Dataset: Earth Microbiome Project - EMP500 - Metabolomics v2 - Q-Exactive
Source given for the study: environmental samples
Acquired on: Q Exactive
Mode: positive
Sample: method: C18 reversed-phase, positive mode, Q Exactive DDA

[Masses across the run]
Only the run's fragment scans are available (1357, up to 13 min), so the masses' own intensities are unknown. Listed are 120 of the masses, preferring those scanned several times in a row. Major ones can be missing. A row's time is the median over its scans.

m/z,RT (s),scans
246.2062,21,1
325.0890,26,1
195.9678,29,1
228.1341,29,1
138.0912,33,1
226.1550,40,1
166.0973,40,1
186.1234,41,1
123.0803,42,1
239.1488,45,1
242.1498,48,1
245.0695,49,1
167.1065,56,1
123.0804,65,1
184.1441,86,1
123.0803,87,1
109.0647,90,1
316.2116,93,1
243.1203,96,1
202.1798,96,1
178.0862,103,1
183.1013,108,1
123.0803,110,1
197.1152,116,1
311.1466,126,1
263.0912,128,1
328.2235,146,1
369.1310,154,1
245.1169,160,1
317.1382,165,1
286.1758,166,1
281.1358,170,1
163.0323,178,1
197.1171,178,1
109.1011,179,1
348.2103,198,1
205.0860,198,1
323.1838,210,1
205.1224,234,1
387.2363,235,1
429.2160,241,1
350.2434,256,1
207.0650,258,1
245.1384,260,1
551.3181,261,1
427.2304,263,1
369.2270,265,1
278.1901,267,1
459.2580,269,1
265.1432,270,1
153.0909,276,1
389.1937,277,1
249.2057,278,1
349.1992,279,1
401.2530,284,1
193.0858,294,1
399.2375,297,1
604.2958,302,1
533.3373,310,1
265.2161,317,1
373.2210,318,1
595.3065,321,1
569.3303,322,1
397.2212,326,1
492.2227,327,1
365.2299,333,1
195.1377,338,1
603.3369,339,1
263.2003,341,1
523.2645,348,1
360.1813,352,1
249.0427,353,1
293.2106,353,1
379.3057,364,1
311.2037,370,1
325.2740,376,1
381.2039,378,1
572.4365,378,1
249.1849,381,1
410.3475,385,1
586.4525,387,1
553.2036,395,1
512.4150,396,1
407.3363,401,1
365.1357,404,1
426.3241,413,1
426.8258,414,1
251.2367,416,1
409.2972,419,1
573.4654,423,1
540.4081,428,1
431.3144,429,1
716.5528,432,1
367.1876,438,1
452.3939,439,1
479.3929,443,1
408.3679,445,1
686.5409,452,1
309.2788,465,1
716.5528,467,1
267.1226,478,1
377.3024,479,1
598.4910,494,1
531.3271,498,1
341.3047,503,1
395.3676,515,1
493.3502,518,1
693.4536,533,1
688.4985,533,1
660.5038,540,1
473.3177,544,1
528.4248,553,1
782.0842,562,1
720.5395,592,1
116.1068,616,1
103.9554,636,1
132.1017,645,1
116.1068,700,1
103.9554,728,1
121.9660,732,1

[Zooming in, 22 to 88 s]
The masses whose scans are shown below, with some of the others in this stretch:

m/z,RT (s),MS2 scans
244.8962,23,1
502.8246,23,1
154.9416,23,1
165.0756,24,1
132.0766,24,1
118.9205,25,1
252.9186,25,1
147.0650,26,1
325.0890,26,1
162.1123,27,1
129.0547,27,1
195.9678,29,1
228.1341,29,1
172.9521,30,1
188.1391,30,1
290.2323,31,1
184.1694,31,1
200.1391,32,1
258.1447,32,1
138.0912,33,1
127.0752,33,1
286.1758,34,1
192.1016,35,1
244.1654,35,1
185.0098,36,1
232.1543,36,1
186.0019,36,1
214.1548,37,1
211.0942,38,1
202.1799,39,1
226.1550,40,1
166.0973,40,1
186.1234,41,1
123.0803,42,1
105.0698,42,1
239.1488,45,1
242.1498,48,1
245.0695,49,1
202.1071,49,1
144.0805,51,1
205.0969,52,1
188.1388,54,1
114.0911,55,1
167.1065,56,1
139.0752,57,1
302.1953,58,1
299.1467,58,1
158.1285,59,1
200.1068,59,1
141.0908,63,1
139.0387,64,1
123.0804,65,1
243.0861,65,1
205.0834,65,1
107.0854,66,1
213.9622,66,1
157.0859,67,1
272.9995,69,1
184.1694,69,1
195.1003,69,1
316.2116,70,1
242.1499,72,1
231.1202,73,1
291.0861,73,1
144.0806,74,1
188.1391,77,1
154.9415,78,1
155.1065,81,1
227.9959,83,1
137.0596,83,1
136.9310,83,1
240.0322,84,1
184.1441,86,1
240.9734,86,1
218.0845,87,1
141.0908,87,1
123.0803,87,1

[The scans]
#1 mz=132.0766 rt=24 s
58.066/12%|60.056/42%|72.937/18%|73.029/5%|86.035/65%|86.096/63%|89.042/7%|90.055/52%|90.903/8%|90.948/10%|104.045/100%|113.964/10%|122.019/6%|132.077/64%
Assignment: Likely formula C4H9N3O2 ([M+H]+, ion C4H10N3O2+). Likely class: Carboxylic acids and derivatives.
Structure candidates for C4H9N3O2 [M+H]+, most likely first: CCOC(=O)NN=NC (in silico), p=0.07; ethyl N-(diaminomethylidene)carbamate, CCOC(=O)N=C(N)N, p=0.04; CCOC(=O)NC=NN (in silico), p=0.03; not listed, p=0.86
Fragment ions: 132.077 precursor; 90.055 C3H8NO2+ (CH2N2 lost); 73.029 C3H5O2+ (CH5N3 lost); 58.066 C3H8N+ (CH2N2O2 lost)

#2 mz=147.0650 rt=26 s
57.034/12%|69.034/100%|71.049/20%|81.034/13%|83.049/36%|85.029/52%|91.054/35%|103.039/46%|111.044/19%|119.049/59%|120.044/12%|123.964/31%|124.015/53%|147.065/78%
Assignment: Ion formula C6H11O4+; adduct and structure open.
Fragment ions: 147.065 precursor; 111.044 C6H7O2+ (2 H2O lost); 103.039 C4H7O3+ (C2H4O lost); 85.029 C4H5O2+ (C2H6O2 lost); 83.049 C5H7O+ (CH2O2 + H2O lost); 81.034 C5H5O+; 71.049 C4H7O+ (C2H4O3 lost); 69.034 C4H5O+ (C2H6O3 lost); 57.034 C3H5O+ (C3H6O3 lost)

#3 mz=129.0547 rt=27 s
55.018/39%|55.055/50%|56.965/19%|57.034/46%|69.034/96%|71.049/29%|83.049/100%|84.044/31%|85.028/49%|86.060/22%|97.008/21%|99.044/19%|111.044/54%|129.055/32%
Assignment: Neutral losses: H2O to 111.044, CH2O2 to 83.049, C2H4O2 to 69.034, C2H2O3 to 55.055. Small ions: 111.044 C6H7O2+, 99.044 C5H7O2+, 85.028 C4H5O2+, 84.044 C4H6NO+, 83.049 C5H7O+, 71.049 C4H7O+, 69.034 C4H5O+. Formula: undetermined. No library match.

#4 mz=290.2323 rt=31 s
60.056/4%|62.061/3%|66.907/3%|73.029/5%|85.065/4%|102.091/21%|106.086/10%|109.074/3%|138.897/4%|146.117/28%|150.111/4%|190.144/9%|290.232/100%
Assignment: Ion formula C15H32NO4+; adduct and structure open.
Fragment ions: 290.232 precursor; 190.144 C9H20NO3+ (C6H12O lost); 150.111 C6H16NO3+ (C9H16O lost); 146.117 C7H16NO2+ (C8H16O2 lost); 106.086 C4H12NO2+ (C11H20O2 lost); 102.091 C5H12NO+ (C10H20O3 lost); 85.065 C5H9O+; 73.029 C3H5O2+; 62.061 C2H8NO+

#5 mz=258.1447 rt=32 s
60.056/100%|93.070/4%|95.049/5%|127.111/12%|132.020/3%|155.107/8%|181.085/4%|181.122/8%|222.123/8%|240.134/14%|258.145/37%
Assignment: Ion formula C11H20N3O4+; adduct and structure open. This ion alone may not settle the call.
Fragment ions: 258.145 precursor; 240.134 C11H18N3O3+ (H2O lost); 181.085 C10H13O3+ (CH7N3O lost); 155.107 C9H15O2+ (C2H5N3O2 lost); 127.111 C8H15O+ (C3H5N3O3 lost); 95.049 C6H7O+ (C5H13N3O3 lost)

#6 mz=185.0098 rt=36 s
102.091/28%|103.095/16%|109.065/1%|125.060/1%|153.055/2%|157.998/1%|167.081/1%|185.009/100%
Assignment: Formula: undetermined. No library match.

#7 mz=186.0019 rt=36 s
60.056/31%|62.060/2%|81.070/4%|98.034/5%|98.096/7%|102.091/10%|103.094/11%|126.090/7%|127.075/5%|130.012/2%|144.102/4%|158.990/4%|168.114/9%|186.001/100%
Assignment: Neutral losses: HCN to 158.990. Formula: undetermined. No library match.

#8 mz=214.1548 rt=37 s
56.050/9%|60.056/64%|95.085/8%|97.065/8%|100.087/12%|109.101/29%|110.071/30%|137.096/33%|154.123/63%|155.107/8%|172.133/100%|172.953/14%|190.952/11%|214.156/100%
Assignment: Likely formula C10H19N3O2 ([M+H]+, ion C10H20N3O2+).
Fragment ions: 214.156 precursor; 172.133 C9H18NO2+ (CH2N2 lost); 155.107 C9H15O2+ (CH5N3 lost); 154.123 C9H16NO+ (CH4N2O lost); 137.096 C9H13O+ (CH7N3O lost); 110.071 C5H8N3+ (C5H12O2 lost); 109.101 C8H13+ (C2H7N3O2 lost); 100.087 C4H10N3+ (C6H10O2 lost); 97.065 C6H9O+ (C4H11N3O lost); 95.085 C7H11+ (C3H9N3O2 lost); 56.050 C3H6N+ (C7H14N2O2 lost)

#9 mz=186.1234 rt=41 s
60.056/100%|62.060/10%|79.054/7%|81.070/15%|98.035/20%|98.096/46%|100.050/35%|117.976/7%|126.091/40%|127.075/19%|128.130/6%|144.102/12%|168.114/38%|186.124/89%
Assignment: Likely formula C8H15N3O2 ([M+H]+, ion C8H16N3O2+).
Fragment ions: 186.124 precursor; 168.114 C8H14N3O+ (H2O lost); 144.102 C7H14NO2+ (CH2N2 lost); 127.075 C7H11O2+ (CH5N3 lost); 126.091 C7H12NO+ (CH4N2O lost); 100.050 C3H6N3O+ (C5H10O lost); 98.096 C6H12N+ (C2H4N2O2 lost); 98.035 C3H4N3O+ (C5H12O lost); 81.070 C6H9+ (C2H7N3O2 lost); 79.054 C6H7+ (C2H9N3O2 lost)

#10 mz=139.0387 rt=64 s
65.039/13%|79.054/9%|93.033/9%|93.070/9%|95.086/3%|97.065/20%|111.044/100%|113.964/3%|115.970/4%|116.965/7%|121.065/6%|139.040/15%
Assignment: Likely formula C7H6O3 ([M+H]+, ion C7H7O3+).
Structure candidates for C7H6O3 [M+H]+, most likely first: 3,4-Dihydroxybenzaldehyde, O=Cc1ccc(O)c(O)c1, p=0.38; 2,5-Dihydroxybenzaldehyde, O=Cc1cc(O)ccc1O, p=0.11; 2,3-Dihydroxybenzaldehyde, O=Cc1cccc(O)c1O, p=0.10; 3,5-Dihydroxybenzaldehyde, O=Cc1cc(O)cc(O)c1, p=0.04; not listed, p=0.37
Fragment ions: 139.040 precursor; 111.044 C6H7O2+ (CO lost); 93.033 C6H5O+ (CH2O2 lost); 65.039 C5H5+ (C2H2O3 lost)

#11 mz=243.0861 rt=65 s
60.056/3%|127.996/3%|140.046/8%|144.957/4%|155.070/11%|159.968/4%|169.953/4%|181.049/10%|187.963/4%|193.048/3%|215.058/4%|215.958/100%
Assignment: Ion formula C11H15O6+; adduct and structure open. Much of the strong signal is not assigned to this ion.

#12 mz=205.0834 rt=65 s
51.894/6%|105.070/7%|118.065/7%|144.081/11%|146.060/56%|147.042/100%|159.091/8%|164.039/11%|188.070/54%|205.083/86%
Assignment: Best ion formula, uncertain: C10H14NaO3+. This scan alone may not settle the call.

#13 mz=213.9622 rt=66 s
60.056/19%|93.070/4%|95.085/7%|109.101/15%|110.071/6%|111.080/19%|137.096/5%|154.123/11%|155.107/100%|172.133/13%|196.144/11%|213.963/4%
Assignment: Formula: undetermined. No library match.

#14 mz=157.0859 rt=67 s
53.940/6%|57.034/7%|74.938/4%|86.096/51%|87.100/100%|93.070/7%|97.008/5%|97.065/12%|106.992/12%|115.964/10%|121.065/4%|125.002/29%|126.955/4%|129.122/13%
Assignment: Neutral losses: C2H4O2 to 97.065. Small ions: 97.065 C6H9O+, 93.070 C7H9+, 57.034 C3H5O+. Formula: undetermined. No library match.

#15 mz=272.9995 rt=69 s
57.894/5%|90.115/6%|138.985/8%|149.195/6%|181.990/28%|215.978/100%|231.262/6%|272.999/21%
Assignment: Ranked ion formulas (unconfirmed): C9H9N2O4S2+, score 0.88. The first would be C9H8N2O4S2 as [M+H]+. If C9H9N2O4S2+: fragments: 215.978 C7H6NO3S2+, 181.990 C7H4NO3S+. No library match.

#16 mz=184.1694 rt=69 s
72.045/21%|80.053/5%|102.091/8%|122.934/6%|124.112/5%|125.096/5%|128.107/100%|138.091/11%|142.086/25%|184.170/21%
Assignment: Likely formula C11H21NO ([M+H]+, ion C11H22NO+).
Fragment ions: 184.170 precursor; 128.107 C7H14NO+ (C4H8 lost); 125.096 C8H13O+ (C3H9N lost); 124.112 C8H14N+ (C3H8O lost); 102.091 C5H12NO+ (C6H10 lost); 72.045 C3H6NO+ (C8H16 lost)

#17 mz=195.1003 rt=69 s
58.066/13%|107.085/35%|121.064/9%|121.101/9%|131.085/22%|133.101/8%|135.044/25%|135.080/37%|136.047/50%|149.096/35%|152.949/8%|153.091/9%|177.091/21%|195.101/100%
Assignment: Neutral losses: H2O to 177.091, C2H2O to 153.091, C2H4O2 to 135.080, CH2O2 + H2O to 131.085. Small ions: 149.096 C10H13O+, 135.080 C9H11O+, 133.101 C10H13+, 121.101 C9H13+, 121.064 C8H9O+, 107.085 C8H11+, 58.066 C3H8N+. Formula: undetermined. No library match.

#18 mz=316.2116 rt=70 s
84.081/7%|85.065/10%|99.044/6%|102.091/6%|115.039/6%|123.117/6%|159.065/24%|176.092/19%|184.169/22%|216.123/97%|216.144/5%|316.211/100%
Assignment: [M+H]+ of C16H29NO5; best candidate, uncertain: COC(=O)CCC(=O)OCCN1C(C)(C)CC(O)CC1(C)C.
Structure candidates for C16H29NO5 [M+H]+, most likely first: COC(=O)CCC(=O)OCCN1C(C)(C)CC(O)CC1(C)C, p=0.65; C=C(CC(=O)OC)OOCCN1C(C)(C)CC(O)CC1(C)C, p=0.06; COC(=O)CCC(=O)OCCN1C(C)(C)CCC(O)C1(C)C, p=0.03; not listed, p=0.26
Fragment ions: 316.211 precursor; 216.123 C10H18NO4+ (C6H12O lost); 184.169 C11H22NO+ (C5H8O4 lost); 176.092 C7H14NO4+ (C9H16O lost); 159.065 C7H11O4+ (C9H19NO lost); 123.117 C9H15+ (C7H15NO5 lost); 115.039 C5H7O3+; 102.091 C5H12NO+; 99.044 C5H7O2+; 85.065 C5H9O+; 84.081 C5H10N+

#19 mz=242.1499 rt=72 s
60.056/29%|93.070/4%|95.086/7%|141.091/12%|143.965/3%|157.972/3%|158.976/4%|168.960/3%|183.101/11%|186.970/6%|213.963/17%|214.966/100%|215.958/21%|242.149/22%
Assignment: Best ion formula, uncertain: C11H20N3O3+. This scan alone may not settle the call.

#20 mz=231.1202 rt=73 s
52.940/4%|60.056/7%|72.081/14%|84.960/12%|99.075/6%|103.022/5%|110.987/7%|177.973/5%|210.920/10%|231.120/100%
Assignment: Ion formula C9H20NaO5+; adduct and structure open. This ion alone may not settle the call.

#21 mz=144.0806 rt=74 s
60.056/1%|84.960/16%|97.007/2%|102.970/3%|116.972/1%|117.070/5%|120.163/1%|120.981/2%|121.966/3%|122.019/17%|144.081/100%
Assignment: Ion formula C10H10N+; adduct and structure open. This scan alone may not settle the call.

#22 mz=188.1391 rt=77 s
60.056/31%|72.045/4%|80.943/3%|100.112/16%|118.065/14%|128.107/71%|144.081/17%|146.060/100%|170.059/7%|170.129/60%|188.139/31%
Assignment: Likely formula C8H17N3O2 ([M+H]+, ion C8H18N3O2+).
Structure candidates for C8H17N3O2 [M+H]+, most likely first: 2-(diaminomethylideneamino)heptanoic acid, CCCCCC(N=C(N)N)C(=O)O, p=0.19; 5-(diaminomethylideneamino)-2-ethylpentanoic acid, CCC(CCCN=C(N)N)C(=O)O, p=0.03; not listed, p=0.78
Fragment ions: 188.139 precursor; 170.129 C8H16N3O+ (H2O lost); 128.107 C7H14NO+ (CH4N2O lost); 100.112 C6H14N+ (C2H4N2O2 lost); 72.045 C3H6NO+ (C5H12N2O lost)

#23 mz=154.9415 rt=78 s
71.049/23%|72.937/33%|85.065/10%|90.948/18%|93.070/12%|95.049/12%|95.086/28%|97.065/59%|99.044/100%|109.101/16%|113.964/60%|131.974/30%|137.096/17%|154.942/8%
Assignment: Likely inorganic or metal-containing ion. This scan alone may not settle the call.

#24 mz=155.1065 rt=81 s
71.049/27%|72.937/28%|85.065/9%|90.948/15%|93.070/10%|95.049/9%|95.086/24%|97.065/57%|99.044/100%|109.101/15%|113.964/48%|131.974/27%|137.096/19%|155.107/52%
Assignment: Likely formula C9H14O2 ([M+H]+, ion C9H15O2+).
Fragment ions: 155.107 precursor; 137.096 C9H13O+ (H2O lost); 109.101 C8H13+ (CH2O2 lost); 99.044 C5H7O2+ (C4H8 lost); 97.065 C6H9O+ (C3H6O lost); 95.086 C7H11+ (C2H4O2 lost); 95.049 C6H7O+ (C3H8O lost); 93.070 C7H9+ (C2H6O2 lost); 85.065 C5H9O+ (C4H6O lost); 71.049 C4H7O+ (C5H8O lost)

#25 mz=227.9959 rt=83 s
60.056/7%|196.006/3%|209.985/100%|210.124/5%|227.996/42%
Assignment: Best formula C8H5NO5S as [M+H]+; not identified further.

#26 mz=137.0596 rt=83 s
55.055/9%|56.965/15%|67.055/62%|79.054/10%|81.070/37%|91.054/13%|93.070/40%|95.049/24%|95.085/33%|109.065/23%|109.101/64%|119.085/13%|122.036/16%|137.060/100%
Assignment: Likely formula C8H8O2 ([M+H]+, ion C8H9O2+).
Structure candidates for C8H8O2 [M+H]+, most likely first: Phenylacetic acid, O=C(O)Cc1ccccc1, p=0.07; 4-Hydroxyphenylacetaldehyde, O=CCc1ccc(O)cc1, p=0.04; not listed, p=0.89
Fragment ions: 137.060 precursor; 122.036 C7H6O2+•; 109.065 C7H9O+ (CO lost); 95.049 C6H7O+ (C2H2O lost); 93.070 C7H9+ (CO2 lost); 91.054 C7H7+ (CH2O2 lost); 81.070 C6H9+ (C2O2 lost); 79.054 C6H7+ (C2H2O2 lost); 67.055 C5H7+ (C3H2O2 lost); 55.055 C4H7+ (C4H2O2 lost)

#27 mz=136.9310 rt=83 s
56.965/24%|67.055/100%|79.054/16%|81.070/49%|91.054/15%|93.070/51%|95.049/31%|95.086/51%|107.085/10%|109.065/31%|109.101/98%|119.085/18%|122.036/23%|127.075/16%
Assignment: Neutral losses: HPO3 to 56.965. Formula: undetermined. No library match.

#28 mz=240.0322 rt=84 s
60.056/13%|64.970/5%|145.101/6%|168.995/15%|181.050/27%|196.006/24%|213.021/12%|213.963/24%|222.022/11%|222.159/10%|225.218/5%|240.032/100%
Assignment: Neutral losses: H2O to 222.022, HCN to 213.021. Formula: undetermined. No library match.

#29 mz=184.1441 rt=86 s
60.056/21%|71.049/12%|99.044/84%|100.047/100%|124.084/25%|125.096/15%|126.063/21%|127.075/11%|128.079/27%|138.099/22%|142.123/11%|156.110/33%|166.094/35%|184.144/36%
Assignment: Best ion formula, uncertain: C9H18N3O+. This ion alone may not settle the call.

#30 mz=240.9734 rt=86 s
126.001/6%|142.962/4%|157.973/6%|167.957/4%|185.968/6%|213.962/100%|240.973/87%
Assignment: Likely inorganic or metal-containing ion.

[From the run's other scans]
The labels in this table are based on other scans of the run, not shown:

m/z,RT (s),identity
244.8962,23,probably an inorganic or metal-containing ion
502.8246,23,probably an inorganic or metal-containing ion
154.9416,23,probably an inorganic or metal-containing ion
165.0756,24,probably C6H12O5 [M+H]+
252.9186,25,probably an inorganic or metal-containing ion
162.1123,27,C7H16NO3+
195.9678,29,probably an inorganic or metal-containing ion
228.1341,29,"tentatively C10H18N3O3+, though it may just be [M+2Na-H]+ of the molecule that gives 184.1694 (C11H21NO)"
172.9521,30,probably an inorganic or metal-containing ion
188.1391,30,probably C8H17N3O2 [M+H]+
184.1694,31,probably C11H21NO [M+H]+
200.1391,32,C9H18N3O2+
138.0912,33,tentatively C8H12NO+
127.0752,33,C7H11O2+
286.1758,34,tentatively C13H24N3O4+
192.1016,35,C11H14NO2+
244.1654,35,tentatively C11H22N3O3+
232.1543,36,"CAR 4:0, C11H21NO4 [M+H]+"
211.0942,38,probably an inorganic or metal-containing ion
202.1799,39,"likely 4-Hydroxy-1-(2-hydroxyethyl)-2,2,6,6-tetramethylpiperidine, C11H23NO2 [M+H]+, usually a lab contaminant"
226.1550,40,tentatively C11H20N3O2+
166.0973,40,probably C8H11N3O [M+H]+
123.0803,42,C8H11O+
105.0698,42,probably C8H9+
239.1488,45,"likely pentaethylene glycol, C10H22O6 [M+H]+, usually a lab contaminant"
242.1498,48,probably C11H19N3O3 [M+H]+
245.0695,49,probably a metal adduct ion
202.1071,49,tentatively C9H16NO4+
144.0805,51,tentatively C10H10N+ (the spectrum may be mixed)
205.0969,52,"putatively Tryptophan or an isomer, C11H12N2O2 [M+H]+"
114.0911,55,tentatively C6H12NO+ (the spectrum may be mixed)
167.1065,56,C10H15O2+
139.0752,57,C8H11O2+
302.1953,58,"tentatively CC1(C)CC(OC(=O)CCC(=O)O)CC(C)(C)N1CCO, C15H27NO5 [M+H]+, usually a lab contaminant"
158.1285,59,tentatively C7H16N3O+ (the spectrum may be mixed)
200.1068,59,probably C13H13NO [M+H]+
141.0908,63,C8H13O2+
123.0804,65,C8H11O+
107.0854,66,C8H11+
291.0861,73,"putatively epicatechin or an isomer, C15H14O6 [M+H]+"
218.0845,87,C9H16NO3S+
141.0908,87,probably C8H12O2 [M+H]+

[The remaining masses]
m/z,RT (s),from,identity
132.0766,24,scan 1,probably C4H9N3O2 [M+H]+
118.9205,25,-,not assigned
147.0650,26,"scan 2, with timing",probably [M+H-H2O]+ of the molecule that gives 165.0756 (C6H12O5)
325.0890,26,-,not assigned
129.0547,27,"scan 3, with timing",probably [M+H-2H2O]+ of the molecule that gives 165.0756 (C6H12O5)
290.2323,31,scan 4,C15H32NO4+
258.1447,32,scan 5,probably C11H20N3O4+
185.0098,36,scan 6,not assigned
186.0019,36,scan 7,not assigned
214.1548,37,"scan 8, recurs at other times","probably C10H19N3O2 [M+H]+ (perhaps background, or a peak's tail)"
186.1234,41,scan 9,probably C8H15N3O2 [M+H]+
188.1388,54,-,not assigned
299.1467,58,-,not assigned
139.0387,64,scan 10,probably C7H6O3 [M+H]+
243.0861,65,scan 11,probably C11H15O6+ (the spectrum may be mixed)
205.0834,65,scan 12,tentatively C10H14NaO3+
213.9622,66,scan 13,not assigned
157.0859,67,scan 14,not assigned
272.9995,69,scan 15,not assigned
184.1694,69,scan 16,probably C11H21NO [M+H]+
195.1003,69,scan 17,not assigned
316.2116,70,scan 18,"tentatively COC(=O)CCC(=O)OCCN1C(C)(C)CC(O)CC1(C)C, C16H29NO5 [M+H]+, usually a lab contaminant"
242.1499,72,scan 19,tentatively C11H20N3O3+
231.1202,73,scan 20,probably C9H20NaO5+
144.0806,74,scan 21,probably C10H10N+
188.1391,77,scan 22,probably C8H17N3O2 [M+H]+
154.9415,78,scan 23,probably an inorganic or metal-containing ion
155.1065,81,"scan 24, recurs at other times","probably C9H14O2 [M+H]+ (perhaps background, or a peak's tail)"
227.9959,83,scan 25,probably C8H5NO5S [M+H]+
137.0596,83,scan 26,probably C8H8O2 [M+H]+
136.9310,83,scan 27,not assigned
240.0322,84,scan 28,not assigned
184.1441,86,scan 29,tentatively C9H18N3O+
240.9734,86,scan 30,probably an inorganic or metal-containing ion
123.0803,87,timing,probably [M+H-H2O]+ of the molecule that gives 141.0908 (C8H12O2)

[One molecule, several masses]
- At 24 s, 3 masses probably come from one molecule, C6H12O5: 165.0756 [M+H]+, 147.0650 [M+H-H2O]+ and 129.0547 [M+H-2H2O]+.
- At 87 s, 2 masses probably come from one molecule, C8H12O2: 141.0908 [M+H]+ and 123.0803 [M+H-H2O]+.